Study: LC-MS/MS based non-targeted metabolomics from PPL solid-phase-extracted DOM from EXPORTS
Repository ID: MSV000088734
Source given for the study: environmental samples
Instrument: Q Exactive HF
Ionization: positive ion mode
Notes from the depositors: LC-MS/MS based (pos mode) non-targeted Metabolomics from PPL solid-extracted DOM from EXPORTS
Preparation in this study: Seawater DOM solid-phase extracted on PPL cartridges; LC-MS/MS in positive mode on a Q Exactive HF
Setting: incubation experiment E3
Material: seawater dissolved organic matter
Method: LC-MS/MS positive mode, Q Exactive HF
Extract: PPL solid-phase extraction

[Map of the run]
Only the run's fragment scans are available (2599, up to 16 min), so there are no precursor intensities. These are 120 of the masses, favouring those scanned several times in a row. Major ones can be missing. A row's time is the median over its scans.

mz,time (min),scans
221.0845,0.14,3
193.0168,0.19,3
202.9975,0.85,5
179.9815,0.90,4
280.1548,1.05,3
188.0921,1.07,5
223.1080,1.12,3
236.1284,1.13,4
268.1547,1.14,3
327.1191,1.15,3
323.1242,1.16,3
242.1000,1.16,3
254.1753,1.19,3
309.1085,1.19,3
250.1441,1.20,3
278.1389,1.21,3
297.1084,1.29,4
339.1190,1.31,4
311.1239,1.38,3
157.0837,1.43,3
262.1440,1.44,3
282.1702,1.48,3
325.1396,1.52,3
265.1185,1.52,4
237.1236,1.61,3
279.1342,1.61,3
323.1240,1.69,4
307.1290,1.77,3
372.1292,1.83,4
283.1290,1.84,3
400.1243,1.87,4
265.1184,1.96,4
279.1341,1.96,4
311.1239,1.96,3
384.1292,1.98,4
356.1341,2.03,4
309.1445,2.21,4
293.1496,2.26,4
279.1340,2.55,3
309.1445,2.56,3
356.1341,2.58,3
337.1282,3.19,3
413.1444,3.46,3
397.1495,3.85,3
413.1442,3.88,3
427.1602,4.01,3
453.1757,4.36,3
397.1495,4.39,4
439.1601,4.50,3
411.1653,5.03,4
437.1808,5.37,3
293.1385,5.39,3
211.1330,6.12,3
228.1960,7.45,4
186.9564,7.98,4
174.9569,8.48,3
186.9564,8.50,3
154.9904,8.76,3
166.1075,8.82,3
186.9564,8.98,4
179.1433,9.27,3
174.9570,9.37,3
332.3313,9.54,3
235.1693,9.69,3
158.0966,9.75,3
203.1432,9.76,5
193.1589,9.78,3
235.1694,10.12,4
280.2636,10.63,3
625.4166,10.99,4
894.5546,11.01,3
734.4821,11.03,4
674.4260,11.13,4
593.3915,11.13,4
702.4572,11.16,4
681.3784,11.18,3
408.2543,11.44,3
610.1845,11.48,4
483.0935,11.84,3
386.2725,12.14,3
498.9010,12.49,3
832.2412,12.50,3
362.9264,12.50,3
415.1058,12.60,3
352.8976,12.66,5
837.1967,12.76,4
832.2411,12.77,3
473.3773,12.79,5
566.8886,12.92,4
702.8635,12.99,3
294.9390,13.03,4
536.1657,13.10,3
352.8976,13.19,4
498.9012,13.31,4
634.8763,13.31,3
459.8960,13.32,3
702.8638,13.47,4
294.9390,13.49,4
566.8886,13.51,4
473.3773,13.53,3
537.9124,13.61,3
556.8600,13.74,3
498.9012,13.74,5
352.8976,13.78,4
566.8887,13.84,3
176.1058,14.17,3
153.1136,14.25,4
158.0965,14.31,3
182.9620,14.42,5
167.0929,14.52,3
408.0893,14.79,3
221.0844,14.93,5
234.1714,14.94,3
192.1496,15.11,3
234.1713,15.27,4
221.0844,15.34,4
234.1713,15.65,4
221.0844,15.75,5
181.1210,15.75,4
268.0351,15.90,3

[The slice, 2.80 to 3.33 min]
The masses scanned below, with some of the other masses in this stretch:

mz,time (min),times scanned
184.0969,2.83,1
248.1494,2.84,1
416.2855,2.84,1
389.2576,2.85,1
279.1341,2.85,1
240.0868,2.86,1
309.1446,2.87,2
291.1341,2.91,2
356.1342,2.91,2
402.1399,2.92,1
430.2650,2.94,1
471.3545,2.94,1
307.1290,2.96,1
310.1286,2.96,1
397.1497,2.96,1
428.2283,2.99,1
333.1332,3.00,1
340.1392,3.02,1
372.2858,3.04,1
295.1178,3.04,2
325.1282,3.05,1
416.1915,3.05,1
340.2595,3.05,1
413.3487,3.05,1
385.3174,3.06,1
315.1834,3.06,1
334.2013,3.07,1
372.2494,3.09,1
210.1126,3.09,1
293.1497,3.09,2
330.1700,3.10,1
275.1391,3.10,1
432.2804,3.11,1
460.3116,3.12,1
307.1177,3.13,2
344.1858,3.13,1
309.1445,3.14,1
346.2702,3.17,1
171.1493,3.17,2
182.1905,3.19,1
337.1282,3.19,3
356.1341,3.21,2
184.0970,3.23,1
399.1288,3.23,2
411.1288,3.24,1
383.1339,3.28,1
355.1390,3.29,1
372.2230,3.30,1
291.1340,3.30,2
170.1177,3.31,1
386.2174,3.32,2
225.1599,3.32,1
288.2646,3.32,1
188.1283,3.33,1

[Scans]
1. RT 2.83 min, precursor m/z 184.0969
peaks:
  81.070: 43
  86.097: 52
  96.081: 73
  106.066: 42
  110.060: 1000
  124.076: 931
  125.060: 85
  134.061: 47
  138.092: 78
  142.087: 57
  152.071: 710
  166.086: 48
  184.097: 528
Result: Ion C9H14NO3+, likely [M+H]+ of C9H13NO3; structure open. (p = 0.82).
Peak assignments: 81.070 C6H9+ loss of C3H5NO3; 86.097 C5H12N+ loss of C4H2O3; 96.081 C6H10N+ loss of C3H4O3; 106.066 C7H8N+ loss of C2H6O3; 110.060 C6H8NO+ loss of C3H6O2; 124.076 C7H10NO+ loss of C2H4O2; 125.060 C7H9O2+ loss of C2H5NO; 134.061 C8H8NO+; 138.092 C8H12NO+ loss of CH2O2; 142.087 C7H12NO2+ loss of C2H2O; 152.071 C8H10NO2+ loss of CH4O; 166.086 C9H12NO2+ loss of H2O; 184.097 C9H14NO3+ (precursor)

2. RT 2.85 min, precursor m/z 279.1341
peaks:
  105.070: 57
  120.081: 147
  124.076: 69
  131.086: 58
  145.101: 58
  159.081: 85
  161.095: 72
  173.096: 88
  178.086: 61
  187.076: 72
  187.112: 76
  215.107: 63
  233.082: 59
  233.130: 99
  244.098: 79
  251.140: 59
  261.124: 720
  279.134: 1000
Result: Best ion formula, uncertain: C14H19N2O4+. (p = 0.79).
Peak assignments: 105.070 C8H9+ loss of C6H10N2O4; 120.081 C8H10N+ loss of C6H9NO4; 124.076 C7H10NO+ loss of C7H9NO3; 131.086 C10H11+ loss of C4H8N2O4; 145.101 C11H13+ loss of C3H6N2O4; 159.081 C11H11O+ loss of C3H8N2O3; 173.096 C12H13O+ loss of C2H6N2O3; 178.086 C10H12NO2+ loss of C4H7NO2; 187.076 C12H11O2+ loss of C2H8N2O2; 187.112 C13H15O+ loss of CH4N2O3; 233.082 C13H13O4+ loss of CH6N2; 244.098 C14H14NO3+ loss of H2O + NH3; 251.140 C13H19N2O3+ loss of CO; 261.124 C14H17N2O3+ loss of H2O; 279.134 C14H19N2O4+ (precursor)

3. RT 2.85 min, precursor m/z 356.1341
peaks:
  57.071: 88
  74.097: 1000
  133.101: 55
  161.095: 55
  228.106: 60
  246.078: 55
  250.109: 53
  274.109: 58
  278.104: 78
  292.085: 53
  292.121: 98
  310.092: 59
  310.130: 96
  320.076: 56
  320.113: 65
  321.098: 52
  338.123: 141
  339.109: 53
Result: The ion is C16H22NO8+. (p = 0.94).
Peak assignments: 57.071 C4H9+; 74.097 C4H12N+; 133.101 C10H13+; 250.109 C13H16NO4+ loss of C3H6O4; 274.109 C15H16NO4+; 278.104 C14H16NO5+ loss of C2H6O3; 310.092 C14H16NO7+ loss of C2H6O; 310.130 C15H20NO6+ loss of CH2O2; 321.098 C16H17O7+ loss of H2O + NH3; 339.109 C16H19O8+ loss of NH3

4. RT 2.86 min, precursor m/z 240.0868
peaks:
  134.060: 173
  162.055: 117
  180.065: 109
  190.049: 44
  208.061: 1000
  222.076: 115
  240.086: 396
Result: Ion C11H14NO5+, likely [M+H]+ of C11H13NO5; structure open. (p = 0.97).
Peak assignments: 134.060 C8H8NO+ loss of C3H6O4; 162.055 C9H8NO2+ loss of C2H6O3; 180.065 C9H10NO3+ loss of C2H4O2; 208.061 C10H10NO4+ loss of CH4O; 240.086 C11H14NO5+ (precursor)

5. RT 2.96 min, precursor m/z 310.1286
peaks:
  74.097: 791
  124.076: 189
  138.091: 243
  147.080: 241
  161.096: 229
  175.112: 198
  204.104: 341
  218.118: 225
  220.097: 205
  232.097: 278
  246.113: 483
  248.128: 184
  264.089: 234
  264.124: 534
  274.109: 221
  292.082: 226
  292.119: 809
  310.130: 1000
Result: Ion C15H20NO6+, likely [M+H]+ of C15H19NO6; structure open. (p = 0.80).
Peak assignments: 74.097 C4H12N+; 124.076 C7H10NO+ loss of C8H10O5; 138.091 C8H12NO+ loss of C7H8O5; 147.080 C10H11O+ loss of C5H9NO5; 161.096 C11H13O+ loss of C4H7NO5; 175.112 C12H15O+ loss of C3H5NO5; 218.118 C13H16NO2+ loss of C2H4O4; 220.097 C12H14NO3+ loss of C3H6O3; 232.097 C13H14NO3+ loss of C2H6O3; 246.113 C14H16NO3+ loss of CH2O2 + H2O; 248.128 C14H18NO3+ loss of CH2O3; 264.124 C14H18NO4+ loss of CH2O2; 274.109 C15H16NO4+ loss of 2 H2O; 292.119 C15H18NO5+ loss of H2O; 310.130 C15H20NO6+ (precursor)

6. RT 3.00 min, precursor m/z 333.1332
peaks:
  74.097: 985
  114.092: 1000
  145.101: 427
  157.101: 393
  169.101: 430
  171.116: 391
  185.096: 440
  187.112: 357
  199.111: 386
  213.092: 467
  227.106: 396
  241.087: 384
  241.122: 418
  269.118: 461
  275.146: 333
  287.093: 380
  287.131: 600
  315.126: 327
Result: Ion C18H21O6+, likely [M+H]+ of C18H20O6; structure open. (p = 0.91).
Peak assignments: 145.101 C11H13+ loss of C7H8O6; 157.101 C12H13+ loss of C6H8O6; 169.101 C13H13+ loss of C5H8O6; 171.116 C13H15+ loss of C5H6O6; 185.096 C13H13O+ loss of C5H8O5; 187.112 C13H15O+ loss of C5H6O5; 213.092 C14H13O2+ loss of C4H8O4; 241.087 C15H13O3+ loss of C3H8O3; 241.122 C16H17O2+ loss of C2H4O4; 269.118 C17H17O3+ loss of CH2O2 + H2O; 287.093 C16H15O5+ loss of C2H6O

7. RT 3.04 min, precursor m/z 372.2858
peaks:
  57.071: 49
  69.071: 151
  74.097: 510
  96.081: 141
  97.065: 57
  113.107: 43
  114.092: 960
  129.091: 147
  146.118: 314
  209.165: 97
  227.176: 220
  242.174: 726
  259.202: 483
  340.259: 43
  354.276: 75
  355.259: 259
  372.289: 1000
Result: Ion C19H38N3O4+, likely [M+H]+ of C19H37N3O4; structure open. (p = 0.98). Class: Fatty Acyls.
Peak assignments: 57.071 C4H9+; 69.071 C5H9+; 74.097 C4H12N+; 96.081 C6H10N+; 97.065 C6H9O+; 113.107 C6H13N2+; 114.092 C6H12NO+; 129.091 C7H13O2+; 146.118 C7H16NO2+; 209.165 C12H21N2O+ loss of C7H17NO3; 227.176 C12H23N2O2+ loss of C7H15NO2; 259.202 C13H27N2O3+ loss of C6H11NO; 354.276 C19H36N3O3+ loss of H2O; 355.259 C19H35N2O4+ loss of NH3; 372.289 C19H38N3O4+ (precursor)
Ranked candidates for C19H37N3O4 [M+H]+: COC(=O)CCCCCNC(=O)CCCCCNC(=O)CCCCCN (in silico) (0.17); none of these (0.83)

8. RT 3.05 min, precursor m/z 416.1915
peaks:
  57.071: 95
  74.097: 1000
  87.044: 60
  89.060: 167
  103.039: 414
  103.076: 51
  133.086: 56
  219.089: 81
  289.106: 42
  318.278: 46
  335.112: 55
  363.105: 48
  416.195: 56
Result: Best ion formula, uncertain: C19H30NO9+. The call may need more than this one scan. (p = 0.63).
Peak assignments: 57.071 C4H9+; 87.044 C4H7O2+; 89.060 C4H9O2+; 103.039 C4H7O3+; 103.076 C5H11O2+; 133.086 C6H13O3+; 416.195 C19H30NO9+ (precursor)

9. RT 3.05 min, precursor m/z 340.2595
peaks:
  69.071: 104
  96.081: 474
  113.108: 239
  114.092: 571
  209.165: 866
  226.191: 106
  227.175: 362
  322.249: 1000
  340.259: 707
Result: The ion is C18H34N3O3+. (p = 0.99). Class: Lactams.
Peak assignments: 69.071 C5H9+; 96.081 C6H10N+; 113.108 C6H13N2+; 114.092 C6H12NO+; 209.165 C12H21N2O+ loss of C6H13NO2; 226.191 C12H24N3O+ loss of C6H10O2; 227.175 C12H23N2O2+ loss of C6H11NO; 340.259 C18H34N3O3+ (precursor)

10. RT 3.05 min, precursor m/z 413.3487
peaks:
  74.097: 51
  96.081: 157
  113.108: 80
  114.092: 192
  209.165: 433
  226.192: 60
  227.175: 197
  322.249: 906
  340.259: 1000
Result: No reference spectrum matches. No formula scored well. Small ions: 114.092 C6H12NO+, 113.108 C6H13N2+, 96.081 C6H10N+, 74.097 C4H12N+.

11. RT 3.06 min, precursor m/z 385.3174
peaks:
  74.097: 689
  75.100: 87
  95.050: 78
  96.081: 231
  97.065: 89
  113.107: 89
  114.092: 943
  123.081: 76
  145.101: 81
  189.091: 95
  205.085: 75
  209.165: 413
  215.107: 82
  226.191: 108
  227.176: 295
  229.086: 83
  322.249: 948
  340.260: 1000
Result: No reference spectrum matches. Candidate ion formulas, none certain: C20H41N4O3+ 0.39. Losses from the precursor: C2H7N to 340.260. Small ions: 123.081 C8H11O+, 114.092 C6H12NO+, 113.107 C6H13N2+, 97.065 C6H9O+, 96.081 C6H10N+, 95.050 C6H7O+, 74.097 C4H12N+.

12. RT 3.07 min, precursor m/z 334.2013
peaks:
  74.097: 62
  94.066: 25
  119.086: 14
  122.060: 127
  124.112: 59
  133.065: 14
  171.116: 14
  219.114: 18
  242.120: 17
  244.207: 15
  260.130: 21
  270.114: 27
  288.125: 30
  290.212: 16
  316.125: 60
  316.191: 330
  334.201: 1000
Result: Ion C19H28NO4+, likely [M+H]+ of C19H27NO4; structure open. (p = 0.74).
Peak assignments: 74.097 C4H12N+; 94.066 C6H8N+; 119.086 C9H11+; 122.060 C7H8NO+; 124.112 C8H14N+; 133.065 C9H9O+; 244.207 C17H26N+ loss of C2H2O4; 290.212 C18H28NO2+ loss of CO2; 316.191 C19H26NO3+ loss of H2O; 334.201 C19H28NO4+ (precursor)

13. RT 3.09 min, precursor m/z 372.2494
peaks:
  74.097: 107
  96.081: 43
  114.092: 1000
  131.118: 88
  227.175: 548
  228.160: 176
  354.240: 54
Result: Best ion formula, uncertain: C18H34N3O5+. (p = 0.76).
Peak assignments: 74.097 C4H12N+; 96.081 C6H10N+; 114.092 C6H12NO+; 131.118 C6H15N2O+; 227.175 C12H23N2O2+ loss of C6H11NO3; 228.160 C12H22NO3+ loss of C6H12N2O2; 354.240 C18H32N3O4+ loss of H2O

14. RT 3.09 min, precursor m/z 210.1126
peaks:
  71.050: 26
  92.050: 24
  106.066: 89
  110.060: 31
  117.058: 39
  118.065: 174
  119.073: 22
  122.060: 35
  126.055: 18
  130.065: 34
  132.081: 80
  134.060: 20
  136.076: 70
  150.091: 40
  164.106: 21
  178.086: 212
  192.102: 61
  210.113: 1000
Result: Ion C11H16NO3+, likely [M+H]+ of C11H15NO3; structure open. (p = 0.73).
Peak assignments: 71.050 C4H7O+ loss of C7H9NO2; 92.050 C6H6N+ loss of C5H10O3; 106.066 C7H8N+ loss of C4H8O3; 110.060 C6H8NO+ loss of C5H8O2; 117.058 C8H7N+•; 118.065 C8H8N+ loss of C3H8O3; 119.073 C8H9N+•; 122.060 C7H8NO+ loss of C4H8O2; 126.055 C6H8NO2+ loss of C5H8O; 130.065 C9H8N+; 132.081 C9H10N+ loss of C2H6O3; 134.060 C8H8NO+ loss of C3H8O2; 136.076 C8H10NO+ loss of C3H6O2; 150.091 C9H12NO+ loss of C2H4O2; 178.086 C10H12NO2+ loss of CH4O; 192.102 C11H14NO2+ loss of H2O; 210.113 C11H16NO3+ (precursor)
Ranked candidates for C11H15NO3 [M+H]+: methyl 5-(1-oxidopyridin-1-ium-3-yl)pentanoate, COC(=O)CCCCc1ccc[n+]([O-])c1 (0.30); none of these (0.70)

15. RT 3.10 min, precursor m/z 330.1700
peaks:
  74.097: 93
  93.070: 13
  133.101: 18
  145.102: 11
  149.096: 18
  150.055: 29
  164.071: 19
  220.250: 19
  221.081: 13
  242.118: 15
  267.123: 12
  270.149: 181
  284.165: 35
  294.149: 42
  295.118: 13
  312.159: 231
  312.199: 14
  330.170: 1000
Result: The ion is C19H24NO4+. (p = 1.00).
Peak assignments: 74.097 C4H12N+; 93.070 C7H9+; 133.101 C10H13+ loss of C9H11NO4; 145.102 C11H13+ loss of C8H11NO4; 149.096 C10H13O+ loss of C9H11NO3; 150.055 C8H8NO2+ loss of C11H16O2; 164.071 C9H10NO2+ loss of C10H14O2; 242.118 C15H16NO2+ loss of C4H8O2; 270.149 C17H20NO2+ loss of C2H4O2; 284.165 C18H22NO2+ loss of CH2O2; 312.159 C19H22NO3+ loss of H2O; 330.170 C19H24NO4+ (precursor)

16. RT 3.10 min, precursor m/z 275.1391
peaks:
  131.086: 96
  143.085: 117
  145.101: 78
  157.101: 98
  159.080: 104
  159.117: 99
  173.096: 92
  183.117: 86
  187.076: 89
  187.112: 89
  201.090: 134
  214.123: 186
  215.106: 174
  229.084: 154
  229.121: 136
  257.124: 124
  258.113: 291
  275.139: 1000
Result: The ion is C15H19N2O3+. This scan alone may not settle the call. (p = 0.95).
Peak assignments: 131.086 C10H11+ loss of C5H8N2O3; 143.085 C11H11+ loss of C4H8N2O3; 145.101 C11H13+ loss of C4H6N2O3; 157.101 C12H13+ loss of C3H6N2O3; 159.080 C11H11O+ loss of C4H8N2O2; 159.117 C12H15+ loss of C3H4N2O3; 173.096 C12H13O+ loss of C3H6N2O2; 183.117 C14H15+ loss of CH4N2O3; 187.076 C12H11O2+ loss of C3H8N2O; 187.112 C13H15O+ loss of C2H4N2O2; 214.123 C14H16NO+ loss of CH3NO2; 258.113 C15H16NO3+ loss of NH3; 275.139 C15H19N2O3+ (precursor)

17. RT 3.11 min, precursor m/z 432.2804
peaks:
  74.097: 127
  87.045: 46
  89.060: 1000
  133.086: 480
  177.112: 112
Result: Likely Nonaethylene glycol, OCCOCCOCCOCCOCCOCCOCCOCCOCCO (C18H38O10, [M+NH4]+). (p = 0.87). Class: Organooxygen compounds.
Peak assignments: 87.045 C4H7O2+; 89.060 C4H9O2+ (*CCOCCO); 133.086 C6H13O3+ (*CCOCCOCCO); 177.112 C8H17O4+ (*CCOCCOCCOCCO)
Ranked candidates for C18H38O10 [M+NH4]+: Nonaethylene glycol, OCCOCCOCCOCCOCCOCCOCCOCCOCCO (0.87); none of these (0.13)

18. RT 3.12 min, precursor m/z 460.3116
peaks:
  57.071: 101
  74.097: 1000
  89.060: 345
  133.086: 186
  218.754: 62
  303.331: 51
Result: Best ion formula, uncertain: C20H46NO10+. (p = 0.57).
Peak assignments: 57.071 C4H9+; 89.060 C4H9O2+; 133.086 C6H13O3+

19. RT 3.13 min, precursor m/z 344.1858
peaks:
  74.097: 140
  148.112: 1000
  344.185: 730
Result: The ion is C20H26NO4+. (p = 1.00).
Peak assignments: 74.097 C4H12N+; 148.112 C10H14N+ loss of C10H12O4; 344.185 C20H26NO4+ (precursor)

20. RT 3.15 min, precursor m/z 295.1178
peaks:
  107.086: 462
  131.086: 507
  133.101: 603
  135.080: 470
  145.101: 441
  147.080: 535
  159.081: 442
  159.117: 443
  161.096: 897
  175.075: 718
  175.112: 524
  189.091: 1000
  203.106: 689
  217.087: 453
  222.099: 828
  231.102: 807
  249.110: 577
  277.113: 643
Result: Ion C15H19O6+, likely [M+H]+ of C15H18O6; structure open. (p = 0.96).
Peak assignments: 107.086 C8H11+ loss of C7H8O6; 131.086 C10H11+ loss of C5H8O6; 133.101 C10H13+ loss of C5H6O6; 135.080 C9H11O+ loss of C6H8O5; 145.101 C11H13+ loss of C4H6O6; 147.080 C10H11O+ loss of C5H8O5; 159.081 C11H11O+ loss of C4H8O5; 159.117 C12H15+ loss of C3H4O6; 161.096 C11H13O+ loss of C4H6O5; 175.075 C11H11O2+ loss of C4H8O4; 175.112 C12H15O+ loss of C3H4O5; 189.091 C12H13O2+ loss of C3H6O4; 217.087 C13H13O3+ loss of C2H6O3; 231.102 C14H15O3+ loss of CH2O2 + H2O

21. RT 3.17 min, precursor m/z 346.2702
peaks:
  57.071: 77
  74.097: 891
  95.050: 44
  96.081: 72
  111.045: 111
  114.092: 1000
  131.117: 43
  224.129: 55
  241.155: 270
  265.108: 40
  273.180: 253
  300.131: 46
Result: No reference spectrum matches. Candidate ion formulas, none certain: C17H36N3O4+ 0.45. Small ions: 114.092 C6H12NO+, 111.045 C6H7O2+, 96.081 C6H10N+, 74.097 C4H12N+, 57.071 C4H9+.

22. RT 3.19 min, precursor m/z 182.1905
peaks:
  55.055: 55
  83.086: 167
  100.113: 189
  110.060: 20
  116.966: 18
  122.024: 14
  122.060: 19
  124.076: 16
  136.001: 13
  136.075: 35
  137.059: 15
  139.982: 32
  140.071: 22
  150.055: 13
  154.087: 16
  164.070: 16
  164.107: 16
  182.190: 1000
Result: The ion is C12H24N+. (p = 1.00).
Peak assignments: 55.055 C4H7+ loss of C8H17N; 83.086 C6H11+ loss of C6H13N; 100.113 C6H14N+ loss of C6H10; 182.190 C12H24N+ (precursor)

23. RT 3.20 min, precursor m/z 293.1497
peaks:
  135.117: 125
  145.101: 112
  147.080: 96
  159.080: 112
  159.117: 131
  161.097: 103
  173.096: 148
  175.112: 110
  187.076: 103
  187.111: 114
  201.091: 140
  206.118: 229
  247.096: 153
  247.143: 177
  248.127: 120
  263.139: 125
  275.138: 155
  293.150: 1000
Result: Best ion formula, uncertain: C15H21N2O4+. (p = 0.84).
Peak assignments: 135.117 C10H15+ loss of C5H6N2O4; 145.101 C11H13+ loss of C4H8N2O4; 147.080 C10H11O+ loss of C5H10N2O3; 159.080 C11H11O+ loss of C4H10N2O3; 159.117 C12H15+ loss of C3H6N2O4; 161.097 C11H13O+ loss of C4H8N2O3; 173.096 C12H13O+ loss of C3H8N2O3; 175.112 C12H15O+ loss of C3H6N2O3; 187.076 C12H11O2+ loss of C3H10N2O2; 187.111 C13H15O+ loss of C2H6N2O3; 206.118 C12H16NO2+ loss of C3H5NO2; 263.139 C14H19N2O3+ loss of CH2O; 293.150 C15H21N2O4+ (precursor)

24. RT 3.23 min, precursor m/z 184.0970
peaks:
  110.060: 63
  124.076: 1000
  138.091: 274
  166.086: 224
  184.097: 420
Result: Ion C9H14NO3+, likely [M+H]+ of C9H13NO3; structure open. (p = 0.91).
Peak assignments: 110.060 C6H8NO+ loss of C3H6O2; 124.076 C7H10NO+ loss of C2H4O2; 138.091 C8H12NO+ loss of CH2O2; 166.086 C9H12NO2+ loss of H2O; 184.097 C9H14NO3+ (precursor)
Ranked candidates for C9H13NO3 [M+H]+: CC1(C)OC(=O)C2C(=O)NCCC21 (0.07); O=C(O)CC12CCCN1C(=O)CC2 (in silico) (0.04); none of these (0.89)

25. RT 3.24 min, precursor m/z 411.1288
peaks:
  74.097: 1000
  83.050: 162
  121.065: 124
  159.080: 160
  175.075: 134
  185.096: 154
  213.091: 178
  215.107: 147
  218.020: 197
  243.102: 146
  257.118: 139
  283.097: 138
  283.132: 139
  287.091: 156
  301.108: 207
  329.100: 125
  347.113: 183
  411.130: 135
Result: Best ion formula, uncertain: C19H23O10+. (p = 0.65).
Peak assignments: 83.050 C5H7O+; 121.065 C8H9O+; 159.080 C11H11O+; 175.075 C11H11O2+; 185.096 C13H13O+; 213.091 C14H13O2+ loss of C5H10O8; 215.107 C14H15O2+ loss of C5H8O8; 243.102 C15H15O3+ loss of C4H8O7; 257.118 C16H17O3+ loss of C3H6O7; 283.097 C17H15O4+; 301.108 C17H17O5+ loss of C2H6O5; 347.113 C18H19O7+ loss of CH2O2 + H2O; 411.130 C19H23O10+ (precursor)

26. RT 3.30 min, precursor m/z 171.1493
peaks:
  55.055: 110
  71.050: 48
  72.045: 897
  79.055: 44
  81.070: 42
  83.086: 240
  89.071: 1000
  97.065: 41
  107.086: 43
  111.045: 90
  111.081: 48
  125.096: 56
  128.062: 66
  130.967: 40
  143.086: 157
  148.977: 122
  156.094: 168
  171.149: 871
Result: [M+H]+ of C9H18N2O; best candidate, uncertain: 3-Cyclohexyl-1,1-dimethylurea, CN(C)C(=O)NC1CCCCC1. (p = 0.53).
Peak assignments: 55.055 C4H7+ loss of C5H12N2O; 71.050 C4H7O+ loss of C5H12N2; 72.045 C3H6NO+ loss of C6H13N; 79.055 C6H7+; 81.070 C6H9+ loss of C3H10N2O; 83.086 C6H11+ loss of C3H8N2O; 89.071 C3H9N2O+ loss of C6H10; 97.065 C6H9O+ loss of C3H10N2; 107.086 C8H11+; 111.081 C7H11O+ loss of C2H8N2; 125.096 C8H13O+ loss of CH6N2; 171.149 C9H19N2O+ (precursor)
Ranked candidates for C9H18N2O [M+H]+: 3-Cyclohexyl-1,1-dimethylurea, CN(C)C(=O)NC1CCCCC1 (0.53); none of these (0.47)

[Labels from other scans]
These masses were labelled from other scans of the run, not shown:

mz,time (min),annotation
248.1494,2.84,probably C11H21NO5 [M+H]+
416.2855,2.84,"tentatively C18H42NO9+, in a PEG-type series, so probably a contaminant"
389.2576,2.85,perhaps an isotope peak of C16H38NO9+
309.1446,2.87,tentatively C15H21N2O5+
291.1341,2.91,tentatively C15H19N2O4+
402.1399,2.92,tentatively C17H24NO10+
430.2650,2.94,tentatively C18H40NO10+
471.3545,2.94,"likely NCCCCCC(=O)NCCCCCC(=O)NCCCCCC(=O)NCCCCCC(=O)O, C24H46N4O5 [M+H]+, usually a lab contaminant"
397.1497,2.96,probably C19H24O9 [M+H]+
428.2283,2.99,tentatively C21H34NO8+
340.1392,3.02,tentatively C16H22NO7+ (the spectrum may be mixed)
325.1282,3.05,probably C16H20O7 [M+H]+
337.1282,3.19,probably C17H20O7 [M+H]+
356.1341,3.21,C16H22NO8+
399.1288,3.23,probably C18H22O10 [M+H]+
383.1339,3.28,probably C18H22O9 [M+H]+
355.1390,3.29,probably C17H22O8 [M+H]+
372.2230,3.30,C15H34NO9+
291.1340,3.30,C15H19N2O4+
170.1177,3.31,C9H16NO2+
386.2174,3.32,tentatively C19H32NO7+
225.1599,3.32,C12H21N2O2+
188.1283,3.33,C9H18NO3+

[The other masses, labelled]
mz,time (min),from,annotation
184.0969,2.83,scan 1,probably C9H13NO3 [M+H]+
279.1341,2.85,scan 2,tentatively C14H19N2O4+
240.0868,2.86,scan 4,probably C11H13NO5 [M+H]+
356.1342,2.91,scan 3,C16H22NO8+
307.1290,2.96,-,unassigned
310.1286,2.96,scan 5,probably C15H19NO6 [M+H]+
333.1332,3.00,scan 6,probably C18H20O6 [M+H]+
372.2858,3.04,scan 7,probably C19H37N3O4 [M+H]+
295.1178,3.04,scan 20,probably C15H18O6 [M+H]+
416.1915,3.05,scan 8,tentatively C19H30NO9+
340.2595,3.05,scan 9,C18H34N3O3+
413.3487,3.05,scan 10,unassigned
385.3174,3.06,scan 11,unassigned
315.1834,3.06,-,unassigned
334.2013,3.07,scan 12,probably C19H27NO4 [M+H]+
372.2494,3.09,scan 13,tentatively C18H34N3O5+
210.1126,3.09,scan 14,probably C11H15NO3 [M+H]+
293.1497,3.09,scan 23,tentatively C15H21N2O4+
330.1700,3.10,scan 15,C19H24NO4+
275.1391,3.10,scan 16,probably C15H19N2O3+
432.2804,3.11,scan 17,"likely Nonaethylene glycol, C18H38O10 [M+NH4]+, usually a lab contaminant"
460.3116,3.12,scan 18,"tentatively C20H46NO10+, in a PEG-type series, so probably a contaminant"
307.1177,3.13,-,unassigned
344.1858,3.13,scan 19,C20H26NO4+
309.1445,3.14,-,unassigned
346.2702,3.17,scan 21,unassigned
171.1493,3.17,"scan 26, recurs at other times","tentatively 3-Cyclohexyl-1,1-dimethylurea, C9H18N2O [M+H]+ (perhaps background, or a peak's tail)"
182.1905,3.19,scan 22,C12H24N+
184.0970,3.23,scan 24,probably C9H13NO3 [M+H]+
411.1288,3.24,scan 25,tentatively C19H23O10+
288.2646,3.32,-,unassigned